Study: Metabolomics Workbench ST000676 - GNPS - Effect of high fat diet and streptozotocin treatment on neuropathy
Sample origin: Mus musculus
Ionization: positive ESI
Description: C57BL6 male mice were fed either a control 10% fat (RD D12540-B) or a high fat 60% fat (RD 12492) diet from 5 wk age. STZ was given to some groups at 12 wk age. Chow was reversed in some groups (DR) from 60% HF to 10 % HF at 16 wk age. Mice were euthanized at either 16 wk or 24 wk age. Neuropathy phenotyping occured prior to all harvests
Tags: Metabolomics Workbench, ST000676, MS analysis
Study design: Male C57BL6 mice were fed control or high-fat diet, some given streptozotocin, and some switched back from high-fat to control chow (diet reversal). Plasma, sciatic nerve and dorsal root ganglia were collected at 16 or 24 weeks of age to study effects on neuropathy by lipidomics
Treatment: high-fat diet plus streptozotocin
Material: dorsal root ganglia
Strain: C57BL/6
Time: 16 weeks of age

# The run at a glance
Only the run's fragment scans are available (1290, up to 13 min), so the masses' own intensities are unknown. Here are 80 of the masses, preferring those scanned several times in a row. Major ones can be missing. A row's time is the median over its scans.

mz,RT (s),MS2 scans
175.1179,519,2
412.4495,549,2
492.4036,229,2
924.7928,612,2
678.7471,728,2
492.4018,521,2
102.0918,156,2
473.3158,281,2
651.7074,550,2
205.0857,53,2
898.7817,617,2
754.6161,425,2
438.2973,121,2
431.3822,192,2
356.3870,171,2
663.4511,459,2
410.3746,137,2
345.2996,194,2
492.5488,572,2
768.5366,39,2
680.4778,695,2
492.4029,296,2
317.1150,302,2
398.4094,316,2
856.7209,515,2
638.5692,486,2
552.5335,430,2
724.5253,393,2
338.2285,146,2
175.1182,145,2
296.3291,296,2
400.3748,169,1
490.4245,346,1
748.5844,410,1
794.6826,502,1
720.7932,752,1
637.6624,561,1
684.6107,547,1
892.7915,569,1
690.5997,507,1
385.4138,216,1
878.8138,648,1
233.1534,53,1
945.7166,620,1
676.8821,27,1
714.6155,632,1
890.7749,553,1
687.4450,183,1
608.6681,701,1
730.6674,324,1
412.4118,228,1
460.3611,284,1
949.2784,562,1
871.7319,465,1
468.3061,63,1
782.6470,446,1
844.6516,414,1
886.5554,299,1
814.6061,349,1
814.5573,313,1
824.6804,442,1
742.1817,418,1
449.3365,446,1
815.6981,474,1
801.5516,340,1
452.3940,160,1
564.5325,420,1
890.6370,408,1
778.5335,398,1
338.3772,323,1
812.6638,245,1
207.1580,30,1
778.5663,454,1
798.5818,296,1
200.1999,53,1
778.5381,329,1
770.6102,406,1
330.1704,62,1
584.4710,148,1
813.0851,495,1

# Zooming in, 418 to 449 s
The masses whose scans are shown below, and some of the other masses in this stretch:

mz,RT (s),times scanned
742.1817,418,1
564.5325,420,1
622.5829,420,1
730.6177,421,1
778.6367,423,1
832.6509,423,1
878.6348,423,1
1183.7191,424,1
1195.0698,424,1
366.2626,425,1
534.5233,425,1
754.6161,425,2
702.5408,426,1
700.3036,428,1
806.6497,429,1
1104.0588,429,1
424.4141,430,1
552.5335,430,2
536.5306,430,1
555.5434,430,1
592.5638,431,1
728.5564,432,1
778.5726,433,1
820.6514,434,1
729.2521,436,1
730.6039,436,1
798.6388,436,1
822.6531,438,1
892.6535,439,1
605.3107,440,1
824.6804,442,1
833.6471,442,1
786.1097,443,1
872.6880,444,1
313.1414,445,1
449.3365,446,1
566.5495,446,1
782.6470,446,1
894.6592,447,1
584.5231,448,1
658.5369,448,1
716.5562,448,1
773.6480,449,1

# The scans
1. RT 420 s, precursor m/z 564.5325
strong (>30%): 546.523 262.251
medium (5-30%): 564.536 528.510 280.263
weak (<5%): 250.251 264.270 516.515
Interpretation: Tentatively the lipid Cer 36:2;O2 (C36H69NO3, [M+H]+).
Annotated peaks:
  280.263 C18H34NO+
  546.523 C36H68NO2+
  564.536 C36H70NO3+ precursor

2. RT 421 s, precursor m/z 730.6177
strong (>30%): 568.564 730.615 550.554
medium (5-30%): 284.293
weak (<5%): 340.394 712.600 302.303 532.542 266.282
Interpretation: Likely the lipid HexCer 36:0;O2 (C42H83NO8, [M+H]+).
Annotated peaks:
  550.554 C36H72NO2+
  568.564 C36H74NO3+
  730.615 C42H84NO8+ precursor

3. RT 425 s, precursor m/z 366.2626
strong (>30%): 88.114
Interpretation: Best ion formula, uncertain: C21H36NO4+. A better scan would help confirm this. Some main peaks are unassigned, so the spectrum may be mixed.

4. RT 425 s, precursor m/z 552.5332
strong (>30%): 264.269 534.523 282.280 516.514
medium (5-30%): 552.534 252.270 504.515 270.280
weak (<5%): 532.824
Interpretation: Level 3: Cer 18:1;O2/17:0 | C35H69NO3 | [M+H]+.
Annotated peaks:
  252.270 C17H34N+
  264.269 C18H34N+
  270.280 C17H36NO+
  282.280 C18H36NO+
  504.515 C34H66NO+
  516.514 C35H66NO+
  534.523 C35H68NO2+
  552.534 C35H70NO3+ precursor

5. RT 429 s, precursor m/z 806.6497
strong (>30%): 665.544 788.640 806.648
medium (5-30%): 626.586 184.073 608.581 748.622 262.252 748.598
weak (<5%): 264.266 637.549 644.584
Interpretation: Ion formula C48H88NO8+; adduct and structure open.

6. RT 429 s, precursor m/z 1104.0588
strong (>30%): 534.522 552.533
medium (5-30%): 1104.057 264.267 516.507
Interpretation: Comes out with scan 4, and the two masses fit one molecule, C35H69NO3, as [M+H]+ there and [2M+H]+ here. That would make the ion C70H139N2O6+.

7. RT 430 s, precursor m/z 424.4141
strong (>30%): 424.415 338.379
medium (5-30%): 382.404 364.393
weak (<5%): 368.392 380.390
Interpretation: Best ion formula, uncertain: C27H54NO2+.
Annotated peaks:
  338.379 C23H48N+
  364.393 C25H50N+
  382.404 C25H52NO+
  424.415 C27H54NO2+ precursor

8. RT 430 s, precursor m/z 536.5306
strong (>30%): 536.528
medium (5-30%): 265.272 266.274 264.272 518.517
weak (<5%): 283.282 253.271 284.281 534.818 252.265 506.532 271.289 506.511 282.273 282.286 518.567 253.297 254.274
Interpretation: Best ion formula, uncertain: C35H68NO2+. What was isolated is the M+2 isotope of that ion.

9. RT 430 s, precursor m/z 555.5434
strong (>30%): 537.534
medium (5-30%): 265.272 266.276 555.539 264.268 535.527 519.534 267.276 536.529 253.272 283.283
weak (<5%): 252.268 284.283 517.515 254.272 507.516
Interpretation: Precursor loses H2O to 537.534. Candidate ion formulas, none certain: C34H71N2O3+ 0.85. The first would be C34H70N2O3 as [M+H]+. If C34H71N2O3+: assigned ions: 537.534 C34H69N2O2+, 264.268 C18H34N+, 252.268 C17H34N+. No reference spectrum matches.

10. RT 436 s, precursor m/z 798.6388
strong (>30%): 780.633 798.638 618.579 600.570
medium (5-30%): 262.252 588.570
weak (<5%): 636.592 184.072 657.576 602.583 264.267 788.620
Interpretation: Precursor loses H2O to 780.633, C6H12O6 to 618.579. No confident formula. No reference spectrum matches. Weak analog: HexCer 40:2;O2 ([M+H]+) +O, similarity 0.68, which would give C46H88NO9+.

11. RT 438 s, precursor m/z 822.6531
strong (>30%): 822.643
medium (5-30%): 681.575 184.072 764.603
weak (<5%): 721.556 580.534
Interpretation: Best ion formula, uncertain: C46H91N2NaO6P+. What was isolated is the M+1 isotope of that ion.

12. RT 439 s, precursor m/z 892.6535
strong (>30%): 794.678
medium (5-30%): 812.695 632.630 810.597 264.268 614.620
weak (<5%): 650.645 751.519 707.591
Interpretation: Ion formula C48H94NO11S+; adduct and structure open.

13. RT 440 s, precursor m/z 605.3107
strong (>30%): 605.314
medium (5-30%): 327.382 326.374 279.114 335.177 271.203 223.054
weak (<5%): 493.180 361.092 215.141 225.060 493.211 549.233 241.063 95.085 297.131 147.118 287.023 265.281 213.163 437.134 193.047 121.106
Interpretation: Ion formula C33H51O6P2+; adduct and structure open. A better scan would help confirm this.

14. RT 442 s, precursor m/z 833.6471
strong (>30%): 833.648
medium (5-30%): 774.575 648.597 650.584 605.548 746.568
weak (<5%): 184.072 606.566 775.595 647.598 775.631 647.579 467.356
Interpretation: C47H91N2NaO6P+; most likely C47H91N2O6P as [M+Na]+. No structure assigned.
Annotated peaks:
  647.579 C45H75O2+
  746.568 C42H80N2NaO5P+•
  774.575 C44H82NNaO6P+
  775.595 C45H85NaO6P+
  775.631 C46H89NaO5P+
  833.648 C47H91N2NaO6P+ precursor

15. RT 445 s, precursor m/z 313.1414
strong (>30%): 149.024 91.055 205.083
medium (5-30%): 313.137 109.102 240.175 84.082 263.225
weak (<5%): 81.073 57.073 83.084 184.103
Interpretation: [M+H]+ of C19H20O4; probably Benzyl butyl phthalate, CCCCOC(=O)c1ccccc1C(=O)OCc1ccccc1 or a near isomer. A better scan would help confirm this.
Annotated peaks:
  91.055 C7H7+
  149.024 C8H5O3+

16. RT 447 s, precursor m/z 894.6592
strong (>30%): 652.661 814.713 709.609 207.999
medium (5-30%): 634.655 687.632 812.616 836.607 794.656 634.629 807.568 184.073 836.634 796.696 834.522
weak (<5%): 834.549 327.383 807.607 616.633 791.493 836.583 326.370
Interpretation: Tentatively the lipid SHexCer 42:1;O2 (C48H93NO11S, [M+H]+). What was isolated is the M+2 isotope of that ion.

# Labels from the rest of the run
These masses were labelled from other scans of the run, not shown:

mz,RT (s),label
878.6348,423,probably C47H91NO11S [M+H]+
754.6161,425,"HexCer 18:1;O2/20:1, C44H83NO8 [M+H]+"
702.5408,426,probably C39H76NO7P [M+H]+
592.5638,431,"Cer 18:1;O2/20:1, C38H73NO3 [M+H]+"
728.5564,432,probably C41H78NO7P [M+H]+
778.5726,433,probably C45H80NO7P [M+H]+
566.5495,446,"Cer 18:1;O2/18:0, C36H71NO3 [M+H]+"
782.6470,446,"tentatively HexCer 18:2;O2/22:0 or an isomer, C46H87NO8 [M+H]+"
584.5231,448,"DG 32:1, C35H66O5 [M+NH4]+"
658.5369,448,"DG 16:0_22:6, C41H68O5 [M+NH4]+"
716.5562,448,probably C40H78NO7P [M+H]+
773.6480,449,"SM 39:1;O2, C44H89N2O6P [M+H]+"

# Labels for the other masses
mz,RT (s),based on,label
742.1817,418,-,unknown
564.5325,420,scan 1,"tentatively Cer 36:2;O2, C36H69NO3 [M+H]+"
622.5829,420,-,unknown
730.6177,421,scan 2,"likely HexCer 36:0;O2, C42H83NO8 [M+H]+"
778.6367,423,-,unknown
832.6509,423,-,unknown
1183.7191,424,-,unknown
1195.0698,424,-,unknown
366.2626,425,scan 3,tentatively C21H36NO4+ (the spectrum may be mixed)
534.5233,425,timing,probably [M+H-H2O]+ of the molecule that gives 552.5335 (Cer 18:1;O2/17:0)
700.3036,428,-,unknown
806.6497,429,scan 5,probably C48H88NO8+
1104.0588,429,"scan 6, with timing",probably [2M+H]+ of the molecule that gives 552.5335 (Cer 18:1;O2/17:0)
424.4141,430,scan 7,tentatively C27H54NO2+
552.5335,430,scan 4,"Cer 18:1;O2/17:0, C35H69NO3 [M+H]+"
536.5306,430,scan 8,perhaps an isotope peak of C35H68NO2+
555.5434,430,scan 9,unknown
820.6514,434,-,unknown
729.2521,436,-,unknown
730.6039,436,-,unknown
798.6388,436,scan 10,unknown
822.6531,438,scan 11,perhaps an isotope peak of C46H91N2NaO6P+
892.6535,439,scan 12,probably C48H94NO11S+
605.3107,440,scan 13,probably C33H51O6P2+
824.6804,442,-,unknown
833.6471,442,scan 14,probably C47H91N2O6P [M+Na]+
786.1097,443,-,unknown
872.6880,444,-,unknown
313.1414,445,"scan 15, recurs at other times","likely Benzyl butyl phthalate or an isomer, C19H20O4 [M+H]+, usually a lab contaminant (perhaps background, or a peak's tail)"
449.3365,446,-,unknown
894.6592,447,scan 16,perhaps an isotope peak of C48H94NO11S+

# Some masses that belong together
- At 430 s, 3 masses probably come from one molecule, Cer 18:1;O2/17:0 (C35H69NO3): 552.5335 [M+H]+, 534.5233 [M+H-H2O]+ and 1104.0588 [2M+H]+.